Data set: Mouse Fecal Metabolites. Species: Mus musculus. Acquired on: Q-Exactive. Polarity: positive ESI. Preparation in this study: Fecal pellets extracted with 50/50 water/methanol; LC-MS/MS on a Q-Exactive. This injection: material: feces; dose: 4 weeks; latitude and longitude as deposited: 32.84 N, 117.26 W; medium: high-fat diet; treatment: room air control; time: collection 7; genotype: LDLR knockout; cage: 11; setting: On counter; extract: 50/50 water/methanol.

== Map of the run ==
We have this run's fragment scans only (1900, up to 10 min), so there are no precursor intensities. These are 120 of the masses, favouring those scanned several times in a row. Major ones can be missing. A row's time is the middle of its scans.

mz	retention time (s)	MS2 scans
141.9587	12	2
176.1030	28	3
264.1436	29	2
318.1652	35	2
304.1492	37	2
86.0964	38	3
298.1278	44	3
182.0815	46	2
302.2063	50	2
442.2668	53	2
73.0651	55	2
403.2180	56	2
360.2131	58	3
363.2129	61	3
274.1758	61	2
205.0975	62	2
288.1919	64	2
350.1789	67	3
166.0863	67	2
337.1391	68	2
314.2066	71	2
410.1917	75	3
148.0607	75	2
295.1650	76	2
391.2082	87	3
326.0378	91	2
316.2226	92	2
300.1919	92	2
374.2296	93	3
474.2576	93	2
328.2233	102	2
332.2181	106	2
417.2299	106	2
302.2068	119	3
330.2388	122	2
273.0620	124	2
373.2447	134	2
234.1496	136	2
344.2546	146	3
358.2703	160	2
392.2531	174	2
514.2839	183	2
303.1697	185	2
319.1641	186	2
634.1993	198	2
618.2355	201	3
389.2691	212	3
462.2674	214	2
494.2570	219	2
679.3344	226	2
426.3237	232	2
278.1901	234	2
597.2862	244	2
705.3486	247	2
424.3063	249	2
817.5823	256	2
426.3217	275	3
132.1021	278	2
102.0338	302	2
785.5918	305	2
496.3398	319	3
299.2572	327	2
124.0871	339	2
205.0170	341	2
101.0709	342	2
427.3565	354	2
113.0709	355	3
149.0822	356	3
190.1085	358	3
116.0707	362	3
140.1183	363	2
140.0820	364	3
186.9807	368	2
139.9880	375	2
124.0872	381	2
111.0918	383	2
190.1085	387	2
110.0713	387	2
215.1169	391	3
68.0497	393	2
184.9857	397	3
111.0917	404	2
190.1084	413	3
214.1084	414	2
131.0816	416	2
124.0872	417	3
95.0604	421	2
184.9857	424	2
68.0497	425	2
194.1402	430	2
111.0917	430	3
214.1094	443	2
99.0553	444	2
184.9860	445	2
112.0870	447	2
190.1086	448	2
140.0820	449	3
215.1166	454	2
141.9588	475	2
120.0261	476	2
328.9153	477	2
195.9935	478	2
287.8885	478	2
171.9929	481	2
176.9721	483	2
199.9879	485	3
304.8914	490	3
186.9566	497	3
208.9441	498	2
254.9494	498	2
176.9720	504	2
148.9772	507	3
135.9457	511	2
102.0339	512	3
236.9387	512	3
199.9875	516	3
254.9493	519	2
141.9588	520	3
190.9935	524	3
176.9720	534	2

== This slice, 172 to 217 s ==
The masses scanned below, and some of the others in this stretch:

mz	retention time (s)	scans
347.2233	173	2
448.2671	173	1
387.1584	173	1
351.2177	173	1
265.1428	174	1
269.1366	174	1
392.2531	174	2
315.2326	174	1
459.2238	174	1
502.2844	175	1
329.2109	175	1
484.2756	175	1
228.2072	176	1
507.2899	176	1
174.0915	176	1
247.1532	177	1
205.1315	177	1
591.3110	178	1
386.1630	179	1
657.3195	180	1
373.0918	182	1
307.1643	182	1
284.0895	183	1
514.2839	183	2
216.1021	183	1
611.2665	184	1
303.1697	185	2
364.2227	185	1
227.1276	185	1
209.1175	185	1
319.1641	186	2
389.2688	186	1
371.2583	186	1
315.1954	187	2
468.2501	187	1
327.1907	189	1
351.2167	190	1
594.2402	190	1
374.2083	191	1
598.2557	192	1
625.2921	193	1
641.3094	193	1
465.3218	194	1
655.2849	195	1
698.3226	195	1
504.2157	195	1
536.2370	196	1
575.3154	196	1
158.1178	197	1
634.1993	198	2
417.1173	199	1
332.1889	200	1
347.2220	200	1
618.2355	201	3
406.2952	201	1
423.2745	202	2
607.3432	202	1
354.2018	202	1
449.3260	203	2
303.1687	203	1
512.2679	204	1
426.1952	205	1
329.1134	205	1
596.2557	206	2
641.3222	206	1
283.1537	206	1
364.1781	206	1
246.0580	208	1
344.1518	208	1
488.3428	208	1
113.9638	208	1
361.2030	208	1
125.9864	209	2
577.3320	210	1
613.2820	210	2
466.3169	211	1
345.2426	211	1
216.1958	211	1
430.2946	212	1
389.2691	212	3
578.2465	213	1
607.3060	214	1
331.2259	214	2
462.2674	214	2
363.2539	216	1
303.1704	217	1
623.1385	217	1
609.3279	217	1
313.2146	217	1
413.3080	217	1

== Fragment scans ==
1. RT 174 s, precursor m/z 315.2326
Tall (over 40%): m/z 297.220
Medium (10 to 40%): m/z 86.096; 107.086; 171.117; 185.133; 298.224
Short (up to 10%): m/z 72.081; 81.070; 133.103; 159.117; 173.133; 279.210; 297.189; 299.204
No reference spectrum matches. Formula: undetermined. By mass alone: 173.133 C13H17+, 171.117 C13H15+, 159.117 C12H15+, 107.086 C8H11+, 86.096 C5H12N+, 81.070 C6H9+, 72.081 C4H10N+. Possible markers: 86.096 (leucine or isoleucine immonium).

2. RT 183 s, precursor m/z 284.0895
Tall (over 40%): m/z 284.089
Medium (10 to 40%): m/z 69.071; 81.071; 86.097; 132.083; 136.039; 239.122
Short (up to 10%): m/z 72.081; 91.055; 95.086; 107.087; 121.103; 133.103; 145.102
Composition C14H15NNaO4+; not identified further. Another ion of the same compound would help confirm this.

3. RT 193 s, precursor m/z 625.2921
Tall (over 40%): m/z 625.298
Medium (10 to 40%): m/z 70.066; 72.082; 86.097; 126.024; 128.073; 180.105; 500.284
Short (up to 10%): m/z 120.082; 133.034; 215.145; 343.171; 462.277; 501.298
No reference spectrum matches. Formula: undetermined. By mass alone: 120.082 C8H10N+, 86.097 C5H12N+, 72.082 C4H10N+, 70.066 C4H8N+. Possible markers: 120.082 (phenylalanine immonium), 86.097 (leucine or isoleucine immonium), 70.066 (proline immonium).

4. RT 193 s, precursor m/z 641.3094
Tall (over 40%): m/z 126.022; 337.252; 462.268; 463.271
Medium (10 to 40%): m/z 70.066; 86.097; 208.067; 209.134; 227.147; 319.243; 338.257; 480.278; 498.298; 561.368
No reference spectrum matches. Formula: undetermined. By mass alone: 86.097 C5H12N+, 70.066 C4H8N+. Possible markers: 86.097 (leucine or isoleucine immonium), 70.066 (proline immonium).

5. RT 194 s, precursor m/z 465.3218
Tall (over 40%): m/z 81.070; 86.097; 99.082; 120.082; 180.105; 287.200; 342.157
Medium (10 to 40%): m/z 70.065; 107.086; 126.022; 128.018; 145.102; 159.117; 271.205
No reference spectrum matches. Formula: undetermined. By mass alone: 159.117 C12H15+, 145.102 C11H13+, 107.086 C8H11+, 86.097 C5H12N+, 81.070 C6H9+, 70.065 C4H8N+. Possible markers: 86.097 (leucine or isoleucine immonium), 70.065 (proline immonium).

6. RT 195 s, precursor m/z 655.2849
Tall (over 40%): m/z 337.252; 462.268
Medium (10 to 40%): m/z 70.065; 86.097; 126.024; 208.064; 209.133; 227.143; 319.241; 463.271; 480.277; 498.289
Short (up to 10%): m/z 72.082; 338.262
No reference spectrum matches. Formula: undetermined. By mass alone: 86.097 C5H12N+, 72.082 C4H10N+, 70.065 C4H8N+. Possible markers: 86.097 (leucine or isoleucine immonium), 70.065 (proline immonium).

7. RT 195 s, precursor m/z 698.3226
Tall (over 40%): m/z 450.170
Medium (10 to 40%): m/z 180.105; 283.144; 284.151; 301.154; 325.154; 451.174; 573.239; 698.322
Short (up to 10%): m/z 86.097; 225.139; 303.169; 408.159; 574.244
Ion C35H48N5O8S+, likely [M+H]+ of C35H47N5O8S; structure open. Estimated probability 0.85.
Peaks: 698.322: C35H48N5O8S+ (precursor); 450.170: C21H28N3O6S+; 408.159: C19H26N3O5S+; 180.105: C7H18NO2S+; 86.097: C5H12N+

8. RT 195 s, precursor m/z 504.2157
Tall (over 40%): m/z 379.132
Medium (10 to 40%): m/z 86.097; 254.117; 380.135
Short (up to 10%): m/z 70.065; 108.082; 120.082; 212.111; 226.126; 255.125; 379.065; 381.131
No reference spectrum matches. Formula: undetermined. By mass alone: 86.097 C5H12N+, 70.065 C4H8N+. Possible markers: 86.097 (leucine or isoleucine immonium).

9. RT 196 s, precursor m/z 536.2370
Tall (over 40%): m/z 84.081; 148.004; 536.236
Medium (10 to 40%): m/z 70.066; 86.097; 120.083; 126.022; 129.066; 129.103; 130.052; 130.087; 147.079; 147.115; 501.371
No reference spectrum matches. Formula: undetermined. By mass alone: 130.087 C6H12NO2+, 86.097 C5H12N+, 84.081 C5H10N+, 70.066 C4H8N+. Possible markers: 86.097 (leucine or isoleucine immonium), 84.081 (lysine or pipecolate immonium).

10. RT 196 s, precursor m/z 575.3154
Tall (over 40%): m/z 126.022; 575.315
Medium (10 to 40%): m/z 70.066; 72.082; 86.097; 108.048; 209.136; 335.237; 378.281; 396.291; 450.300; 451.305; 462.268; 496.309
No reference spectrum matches. Tentative formulas, best first: C31H47N2O6S+, score 0.10. By mass alone: 86.097 C5H12N+, 72.082 C4H10N+, 70.066 C4H8N+. Possible markers: 86.097 (leucine or isoleucine immonium), 70.066 (proline immonium).

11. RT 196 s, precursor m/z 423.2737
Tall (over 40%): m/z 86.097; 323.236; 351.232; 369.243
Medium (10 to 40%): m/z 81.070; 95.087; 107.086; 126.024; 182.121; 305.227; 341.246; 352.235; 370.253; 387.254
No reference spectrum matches. Formula: undetermined. Mass differences fit 2 H2O to 387.254, 3 H2O to 369.243. By mass alone: 107.086 C8H11+, 95.087 C7H11+, 86.097 C5H12N+, 81.070 C6H9+. Possible markers: 86.097 (leucine or isoleucine immonium).

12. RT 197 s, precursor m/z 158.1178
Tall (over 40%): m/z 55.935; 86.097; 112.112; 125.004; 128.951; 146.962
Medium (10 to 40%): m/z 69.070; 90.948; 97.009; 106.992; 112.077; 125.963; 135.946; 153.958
Ion C8H16NO2+, likely [M+H]+ of C8H15NO2; structure open. Some main peaks are unassigned, so the spectrum may be mixed.

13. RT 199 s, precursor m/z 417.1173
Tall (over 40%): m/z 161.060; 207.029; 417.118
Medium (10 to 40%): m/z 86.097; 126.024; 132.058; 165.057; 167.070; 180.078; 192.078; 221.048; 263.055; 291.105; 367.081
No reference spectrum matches. Formula: undetermined. By mass alone: 86.097 C5H12N+. Possible markers: 86.097 (leucine or isoleucine immonium).

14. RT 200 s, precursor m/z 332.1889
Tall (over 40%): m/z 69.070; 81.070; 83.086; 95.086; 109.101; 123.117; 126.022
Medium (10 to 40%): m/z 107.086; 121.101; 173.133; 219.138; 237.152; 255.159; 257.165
Best ion formula, uncertain: C16H30NO4S+. A better scan would help confirm this. Estimated probability 0.89.
Peaks: 255.159: C14H23O4+ (loss of C2H7NS); 237.152: C11H25O3S+ (loss of C5H5NO); 219.138: C14H19O2+; 173.133: C13H17+; 123.117: C9H15+; 121.101: C9H13+; 109.101: C8H13+; 107.086: C8H11+; 95.086: C7H11+; 83.086: C6H11+; 81.070: C6H9+; 69.070: C5H9+

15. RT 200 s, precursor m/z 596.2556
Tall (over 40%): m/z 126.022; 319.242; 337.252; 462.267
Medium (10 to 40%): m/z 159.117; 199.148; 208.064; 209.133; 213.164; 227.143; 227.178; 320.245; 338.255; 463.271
Tentatively 3-Sulfocholyltaurine, CC(CCC(=O)NCCS(=O)(=O)O)C1CCC2C3C(O)CC4CC(OS(=O)(=O)O)CCC4(C)C3CC(O)C12C or a related isomer (C26H45NO10S2, [M+H]+). Estimated probability 0.52. Class: Steroids and steroid derivatives.
Peaks: 462.267: C22H40NO9+ (loss of C4H6OS2); 337.252: C24H33O+; 319.242: C24H31+; 227.178: C17H23+; 227.143: C16H19O+; 213.164: C16H21+; 209.133: C16H17+; 208.064: C7H14NO4S+; 199.148: C15H19+; 159.117: C12H15+; 126.022: C2H8NO3S+
Candidates for C26H45NO10S2 [M+H]+, with the chance of each: 0.40 3-Sulfocholyltaurine, CC(CCC(=O)NCCS(=O)(=O)O)C1CCC2C3C(O)CC4CC(OS(=O)(=O)O)CCC4(C)C3CC(O)C12C; 0.13 CC(CCC(=O)NCCS(=O)(=O)O)C1CCC2C3C(OS(=O)(=O)O)CC4CC(O)CCC4(C)C3CC(O)C12C; 0.06 CC(CCC(=O)NCCS(=O)(=O)O)C1CCC2C3C(OS(=O)(=O)O)C(O)C4CC(O)CCC4(C)C3CCC12C; 0.41 something else

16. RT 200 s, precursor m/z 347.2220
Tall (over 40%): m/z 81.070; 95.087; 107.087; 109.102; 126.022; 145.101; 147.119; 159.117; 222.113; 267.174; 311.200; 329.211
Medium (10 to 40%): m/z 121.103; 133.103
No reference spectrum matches. Formula: undetermined. Mass differences fit H2O to 329.211, 2 H2O to 311.200. By mass alone: 159.117 C12H15+, 145.101 C11H13+, 109.102 C8H13+, 95.087 C7H11+, 81.070 C6H9+.

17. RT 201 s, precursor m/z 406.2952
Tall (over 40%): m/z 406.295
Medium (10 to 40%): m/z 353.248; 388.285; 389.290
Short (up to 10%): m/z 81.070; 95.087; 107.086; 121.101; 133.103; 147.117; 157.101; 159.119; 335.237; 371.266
Ion C24H40NO4+, likely [M+H]+ of C24H39NO4; structure open. Estimated probability 0.76.
Peaks: 406.295: C24H40NO4+ (precursor); 388.285: C24H38NO3+ (loss of H2O); 353.248: C24H33O2+ (loss of 2 H2O + NH3); 335.237: C24H31O+; 157.101: C12H13+; 147.117: C11H15+; 121.101: C9H13+; 107.086: C8H11+; 95.087: C7H11+; 81.070: C6H9+
Candidates for C24H39NO4 [M+H]+, with the chance of each: 0.13 CC(CCC(=O)O)C1CCC2C3C(=NO)CC4CC(O)CCC4(C)C3CCC12C; 0.10 CC(CCC(=O)O)C1CCC2C3NC(=O)CC4CC(O)CCC4(C)C3CCC12C; 0.06 CC(CCC(=O)O)C1CCC2C3CCC4CC(O)CCC4(C)C3CC(=O)NC12C; 0.06 CC(CCC(=O)O)C1CCC2C3C(N)C(=O)C4CC(O)CCC4(C)C3CCC12C (in silico); 0.04 CC(CCC(=O)O)C1CCC2C1(C)CCC1C3(C)CCC(O)CC3CC(=O)C12N; 0.61 something else

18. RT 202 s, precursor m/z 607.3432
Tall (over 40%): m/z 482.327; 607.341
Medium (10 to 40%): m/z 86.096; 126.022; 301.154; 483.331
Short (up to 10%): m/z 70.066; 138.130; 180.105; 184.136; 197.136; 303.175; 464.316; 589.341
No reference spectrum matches. Formula: undetermined. By mass alone: 86.096 C5H12N+, 70.066 C4H8N+. Possible markers: 86.096 (leucine or isoleucine immonium).

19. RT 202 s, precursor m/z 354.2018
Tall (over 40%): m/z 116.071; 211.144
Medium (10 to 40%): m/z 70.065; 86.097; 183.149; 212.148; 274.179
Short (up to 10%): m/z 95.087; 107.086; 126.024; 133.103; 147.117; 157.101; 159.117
Ion C17H28N3O5+, likely [M+H]+ of C17H27N3O5; structure open. Estimated probability 0.73.
Peaks: 211.144: C11H19N2O2+ (loss of C6H9NO3); 183.149: C10H19N2O+ (loss of C7H9NO4); 159.117: C12H15+ (loss of C5H13N3O5); 157.101: C12H13+ (loss of C5H15N3O5); 147.117: C11H15+; 116.071: C5H10NO2+; 107.086: C8H11+; 95.087: C7H11+; 86.097: C5H12N+; 70.065: C4H8N+

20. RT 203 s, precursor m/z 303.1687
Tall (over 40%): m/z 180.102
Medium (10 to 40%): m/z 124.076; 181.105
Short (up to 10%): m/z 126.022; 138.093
Best ion formula, uncertain: C17H23N2O3+. Estimated probability 0.53.
Peaks: 180.102: C10H14NO2+ (loss of C7H9NO); 124.076: C7H10NO+ (loss of C10H13NO2)

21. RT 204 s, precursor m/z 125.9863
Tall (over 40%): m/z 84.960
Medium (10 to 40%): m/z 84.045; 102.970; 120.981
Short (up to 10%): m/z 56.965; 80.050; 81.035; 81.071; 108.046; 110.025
Likely calcium adduct ion: CaC3H4NO2+. Estimated probability 0.65.

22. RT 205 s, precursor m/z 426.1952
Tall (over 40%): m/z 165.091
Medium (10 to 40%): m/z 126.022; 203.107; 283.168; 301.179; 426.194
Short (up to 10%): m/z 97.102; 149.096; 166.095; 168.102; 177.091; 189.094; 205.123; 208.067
Ion C21H32NO6S+, likely [M+H]+ of C21H31NO6S; structure open. Estimated probability 0.83.
Peaks: 426.194: C21H32NO6S+ (precursor); 301.179: C19H25O3+ (loss of C2H7NO3S); 283.168: C19H23O2+; 205.123: C13H17O2+; 203.107: C13H15O2+; 189.094: C9H17O2S+; 177.091: C11H13O2+; 168.102: C9H14NO2+; 165.091: C10H13O2+; 149.096: C10H13O+; 126.022: C2H8NO3S+; 97.102: C7H13+

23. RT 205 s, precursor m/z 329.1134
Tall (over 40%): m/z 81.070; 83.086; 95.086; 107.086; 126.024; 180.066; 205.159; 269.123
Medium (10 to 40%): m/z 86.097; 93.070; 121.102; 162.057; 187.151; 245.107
Best ion formula, uncertain: C17H17N2O5+. A better scan would help confirm this.

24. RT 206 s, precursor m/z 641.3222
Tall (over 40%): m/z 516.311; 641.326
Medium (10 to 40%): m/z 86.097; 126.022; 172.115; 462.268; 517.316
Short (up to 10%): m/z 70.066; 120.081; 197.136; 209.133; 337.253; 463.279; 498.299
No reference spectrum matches. Formula: undetermined. By mass alone: 120.081 C8H10N+, 86.097 C5H12N+, 70.066 C4H8N+. Possible markers: 120.081 (phenylalanine immonium), 86.097 (leucine or isoleucine immonium), 70.066 (proline immonium).

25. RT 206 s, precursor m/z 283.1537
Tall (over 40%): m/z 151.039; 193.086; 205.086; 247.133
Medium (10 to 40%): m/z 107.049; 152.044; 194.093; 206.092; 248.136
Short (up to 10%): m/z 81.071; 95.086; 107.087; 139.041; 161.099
Ion C15H23O5+, likely [M+H]+ of C15H22O5; structure open. Estimated probability 0.86.
Peaks: 247.133: C15H19O3+ (loss of 2 H2O); 205.086: C12H13O3+; 194.093: C11H14O3+•; 193.086: C11H13O3+ (loss of C4H10O2); 151.039: C8H7O3+ (loss of C7H16O2); 107.087: C8H11+ (loss of C7H12O5); 107.049: C7H7O+ (loss of C8H16O4); 95.086: C7H11+ (loss of C8H12O5); 81.071: C6H9+

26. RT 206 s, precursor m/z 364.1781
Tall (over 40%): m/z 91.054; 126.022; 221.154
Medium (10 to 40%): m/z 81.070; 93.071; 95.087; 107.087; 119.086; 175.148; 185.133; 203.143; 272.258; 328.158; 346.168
A weak lead: FA 14:2;O2 amide of taurine, C16H29NO6S, [M+H]+. Estimated probability 0.67.
Peaks: 346.168: C16H28NO5S+ (loss of H2O); 328.158: C16H26NO4S+ (loss of 2 H2O); 221.154: C14H21O2+; 203.143: C14H19O+; 185.133: C14H17+; 175.148: C13H19+; 126.022: C2H8NO3S+; 119.086: C9H11+; 95.087: C7H11+; 93.071: C7H9+; 91.054: C7H7+; 81.070: C6H9+

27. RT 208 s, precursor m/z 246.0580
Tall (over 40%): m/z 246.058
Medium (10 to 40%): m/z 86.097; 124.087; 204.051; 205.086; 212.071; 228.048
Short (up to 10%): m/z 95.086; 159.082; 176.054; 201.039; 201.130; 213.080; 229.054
Best ion formula, uncertain: C13H12NO2S+. A better scan would help confirm this.

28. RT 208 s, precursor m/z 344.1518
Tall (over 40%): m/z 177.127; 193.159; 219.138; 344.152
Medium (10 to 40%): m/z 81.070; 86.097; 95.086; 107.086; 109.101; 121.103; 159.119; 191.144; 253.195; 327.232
Ion C16H26NO5S+, likely [M+H]+ of C16H25NO5S; structure open. Estimated probability 0.71.
Peaks: 344.152: C16H26NO5S+ (precursor); 219.138: C14H19O2+ (loss of C2H7NO3S); 193.159: C13H21O+ (loss of C3H5NO4S); 191.144: C13H19O+ (loss of C3H7NO4S); 177.127: C12H17O+ (loss of C4H9NO4S); 109.101: C8H13+; 107.086: C8H11+; 95.086: C7H11+; 86.097: C5H12N+; 81.070: C6H9+

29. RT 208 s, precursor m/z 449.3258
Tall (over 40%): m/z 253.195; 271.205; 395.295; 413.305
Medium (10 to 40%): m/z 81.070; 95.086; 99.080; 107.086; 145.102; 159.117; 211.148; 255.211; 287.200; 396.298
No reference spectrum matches. Formula: undetermined. Mass differences fit 2 H2O to 413.305, 3 H2O to 395.295. By mass alone: 159.117 C12H15+, 145.102 C11H13+, 107.086 C8H11+, 95.086 C7H11+, 81.070 C6H9+.

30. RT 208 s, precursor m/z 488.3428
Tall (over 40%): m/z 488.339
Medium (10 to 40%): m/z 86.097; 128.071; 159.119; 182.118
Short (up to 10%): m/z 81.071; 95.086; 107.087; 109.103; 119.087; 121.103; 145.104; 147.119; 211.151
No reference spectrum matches. Formula: undetermined. By mass alone: 95.086 C7H11+, 86.097 C5H12N+, 81.071 C6H9+. Possible markers: 86.097 (leucine or isoleucine immonium).

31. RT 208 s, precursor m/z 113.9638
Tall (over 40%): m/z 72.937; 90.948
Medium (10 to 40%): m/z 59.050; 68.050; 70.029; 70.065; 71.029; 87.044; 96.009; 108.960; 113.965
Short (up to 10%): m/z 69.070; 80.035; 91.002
Likely iron adduct ion: FeC2H4NO+. Estimated probability 0.97.

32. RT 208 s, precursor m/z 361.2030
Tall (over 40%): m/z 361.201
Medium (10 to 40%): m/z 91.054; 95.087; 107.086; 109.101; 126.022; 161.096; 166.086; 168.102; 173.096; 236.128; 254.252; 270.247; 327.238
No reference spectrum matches. Formula: undetermined. By mass alone: 109.101 C8H13+, 107.086 C8H11+, 95.087 C7H11+, 91.054 C7H7+. Possible markers: 91.054 (benzyl or tropylium).

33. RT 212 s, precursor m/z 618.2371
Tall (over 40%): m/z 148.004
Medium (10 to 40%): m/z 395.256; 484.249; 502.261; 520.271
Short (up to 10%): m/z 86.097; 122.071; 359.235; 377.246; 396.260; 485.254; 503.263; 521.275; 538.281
Tentatively 3-Sulfocholyltaurine, CC(CCC(=O)NCCS(=O)(=O)O)C1CCC2C3C(O)CC4CC(OS(=O)(=O)O)CCC4(C)C3CC(O)C12C or a related isomer (C26H45NO10S2, [M+Na]+). Estimated probability 0.52. Class: Steroids and steroid derivatives.
Peaks: 538.281: C26H45NNaO7S+ (loss of SO3); 520.271: C26H43NNaO6S+ (loss of H2O4S); 86.097: C5H12N+
Candidates for C26H45NO10S2 [M+Na]+, with the chance of each: 0.14 3-Sulfocholyltaurine, CC(CCC(=O)NCCS(=O)(=O)O)C1CCC2C3C(O)CC4CC(OS(=O)(=O)O)CCC4(C)C3CC(O)C12C; 0.09 CC(CCC(=O)NCCS(=O)(=O)O)C1CCC2C3C(OS(=O)(=O)O)CC4CC(O)CCC4(C)C3CC(O)C12C; 0.07 CC(CCC(=O)NCCS(=O)(=O)O)C1CCC2C3C(OS(=O)(=O)O)C(O)C4CC(O)CCC4(C)C3CCC12C; 0.70 something else

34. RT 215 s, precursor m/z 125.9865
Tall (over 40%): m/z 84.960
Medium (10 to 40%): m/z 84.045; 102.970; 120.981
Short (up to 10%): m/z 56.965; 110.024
Likely calcium adduct ion: CaC3H4NO2+. Estimated probability 0.65.

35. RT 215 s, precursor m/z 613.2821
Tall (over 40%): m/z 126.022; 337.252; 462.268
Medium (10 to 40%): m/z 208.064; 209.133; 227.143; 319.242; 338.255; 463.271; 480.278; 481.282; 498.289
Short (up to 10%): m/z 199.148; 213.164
Tentatively 3-Sulfocholyltaurine, CC(CCC(=O)NCCS(=O)(=O)O)C1CCC2C3C(O)CC4CC(OS(=O)(=O)O)CCC4(C)C3CC(O)C12C or a related isomer (C26H45NO10S2, [M+NH4]+). Estimated probability 0.52. Class: Steroids and steroid derivatives.
Peaks: 480.278: C22H42NO10+ (loss of C4H7NS2); 462.268: C22H40NO9+ (loss of C4H9NOS2); 227.143: C16H19O+; 213.164: C16H21+; 208.064: C7H14NO4S+; 199.148: C15H19+; 126.022: C2H8NO3S+
Candidates for C26H45NO10S2 [M+NH4]+, with the chance of each: 0.28 3-Sulfocholyltaurine, CC(CCC(=O)NCCS(=O)(=O)O)C1CCC2C3C(O)CC4CC(OS(=O)(=O)O)CCC4(C)C3CC(O)C12C; 0.14 CC(CCC(=O)NCCS(=O)(=O)O)C1CCC2C3C(OS(=O)(=O)O)CC4CC(O)CCC4(C)C3CC(O)C12C; 0.03 CC(CCC(=O)NCCS(=O)(=O)O)C1CCC2C3C(O)CC4CC(O)CCC4(C)C3CC(OS(=O)(=O)O)C12C (in silico); 0.55 something else

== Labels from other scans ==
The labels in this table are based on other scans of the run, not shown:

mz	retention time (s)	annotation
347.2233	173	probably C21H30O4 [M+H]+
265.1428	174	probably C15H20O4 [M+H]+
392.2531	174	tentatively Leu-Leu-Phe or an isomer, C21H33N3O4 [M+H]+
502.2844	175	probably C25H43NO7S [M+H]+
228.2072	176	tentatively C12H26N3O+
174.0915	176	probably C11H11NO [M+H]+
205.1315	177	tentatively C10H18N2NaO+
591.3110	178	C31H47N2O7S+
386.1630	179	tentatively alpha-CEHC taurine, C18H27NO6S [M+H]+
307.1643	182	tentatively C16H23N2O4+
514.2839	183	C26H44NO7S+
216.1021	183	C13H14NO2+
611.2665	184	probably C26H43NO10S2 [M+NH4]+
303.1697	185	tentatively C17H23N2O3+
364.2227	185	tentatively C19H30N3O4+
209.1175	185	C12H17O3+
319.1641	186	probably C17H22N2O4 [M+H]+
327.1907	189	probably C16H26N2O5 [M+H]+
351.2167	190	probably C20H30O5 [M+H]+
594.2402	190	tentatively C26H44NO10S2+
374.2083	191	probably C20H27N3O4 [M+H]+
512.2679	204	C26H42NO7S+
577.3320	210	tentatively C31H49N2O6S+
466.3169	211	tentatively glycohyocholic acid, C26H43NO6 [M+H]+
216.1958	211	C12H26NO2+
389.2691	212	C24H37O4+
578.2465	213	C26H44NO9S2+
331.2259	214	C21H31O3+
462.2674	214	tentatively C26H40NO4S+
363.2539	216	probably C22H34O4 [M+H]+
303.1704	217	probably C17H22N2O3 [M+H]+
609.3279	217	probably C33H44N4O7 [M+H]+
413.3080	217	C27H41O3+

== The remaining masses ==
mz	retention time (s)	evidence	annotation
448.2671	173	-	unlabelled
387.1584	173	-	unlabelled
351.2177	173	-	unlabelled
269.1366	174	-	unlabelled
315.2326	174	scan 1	unlabelled
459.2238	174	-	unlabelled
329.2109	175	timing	probably [M+H-H2O]+ of the molecule that gives 347.2233 (C21H30O4)
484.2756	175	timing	probably [M+H-H2O]+ of the molecule that gives 502.2844 (C25H43NO7S)
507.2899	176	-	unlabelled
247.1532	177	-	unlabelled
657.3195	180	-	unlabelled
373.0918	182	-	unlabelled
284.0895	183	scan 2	probably C14H15NNaO4+
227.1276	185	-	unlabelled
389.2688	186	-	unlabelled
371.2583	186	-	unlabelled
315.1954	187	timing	probably [M+H-2H2O]+ of the molecule that gives 351.2167 (C20H30O5)
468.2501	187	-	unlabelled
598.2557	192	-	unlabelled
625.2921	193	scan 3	unlabelled
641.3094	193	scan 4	unlabelled
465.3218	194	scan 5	unlabelled
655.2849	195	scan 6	unlabelled
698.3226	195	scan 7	probably C35H47N5O8S [M+H]+
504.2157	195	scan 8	unlabelled
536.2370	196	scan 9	unlabelled
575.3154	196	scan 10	unlabelled
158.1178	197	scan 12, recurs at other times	probably C8H15NO2 [M+H]+ (the spectrum may be mixed) (perhaps background, or a peak's tail)
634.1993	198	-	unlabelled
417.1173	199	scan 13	unlabelled
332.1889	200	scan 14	tentatively C16H30NO4S+
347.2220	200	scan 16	unlabelled
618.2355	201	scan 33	tentatively 3-Sulfocholyltaurine or an isomer, C26H45NO10S2 [M+Na]+
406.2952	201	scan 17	probably C24H39NO4 [M+H]+
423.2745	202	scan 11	unlabelled
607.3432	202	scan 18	unlabelled
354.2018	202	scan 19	probably C17H27N3O5 [M+H]+
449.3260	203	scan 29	unlabelled
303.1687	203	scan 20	tentatively C17H23N2O3+
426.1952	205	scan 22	probably C21H31NO6S [M+H]+
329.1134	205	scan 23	tentatively C17H17N2O5+
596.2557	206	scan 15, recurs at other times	tentatively 3-Sulfocholyltaurine or an isomer, C26H45NO10S2 [M+H]+ (perhaps background, or a peak's tail)
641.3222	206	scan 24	unlabelled
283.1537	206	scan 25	probably C15H22O5 [M+H]+
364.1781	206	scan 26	tentatively FA 14:2;O2 amide of taurine, C16H29NO6S [M+H]+
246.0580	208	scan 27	tentatively C13H12NO2S+
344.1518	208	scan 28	probably C16H25NO5S [M+H]+
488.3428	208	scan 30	unlabelled
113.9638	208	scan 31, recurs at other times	probably an iron adduct ion (perhaps background, or a peak's tail)
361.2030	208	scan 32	unlabelled
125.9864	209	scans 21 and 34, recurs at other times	probably a calcium adduct ion (perhaps background, or a peak's tail)
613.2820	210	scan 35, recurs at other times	tentatively 3-Sulfocholyltaurine or an isomer, C26H45NO10S2 [M+NH4]+ (perhaps background, or a peak's tail)
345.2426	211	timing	probably [M+H-H2O]+ of the molecule that gives 363.2539 (C22H34O4)
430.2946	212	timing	probably [M+H-2H2O]+ of the molecule that gives 466.3169 (tentatively glycohyocholic acid)
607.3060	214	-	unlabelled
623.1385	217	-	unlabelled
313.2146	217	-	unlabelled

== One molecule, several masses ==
- At 173 s, 2 masses probably come from one molecule, C21H30O4: 347.2233 [M+H]+ and 329.2109 [M+H-H2O]+.
- At 175 s, 2 masses probably come from one molecule, C25H43NO7S: 502.2844 [M+H]+ and 484.2756 [M+H-H2O]+.
- At 190 s, 2 masses probably come from one molecule, C20H30O5: 351.2167 [M+H]+ and 315.1954 [M+H-2H2O]+.
- At 211 s, 2 masses probably come from one molecule, tentatively glycohyocholic acid (C26H43NO6): 466.3169 [M+H]+ and 430.2946 [M+H-2H2O]+.
- At 216 s, 2 masses probably come from one molecule, C22H34O4: 363.2539 [M+H]+ and 345.2426 [M+H-H2O]+.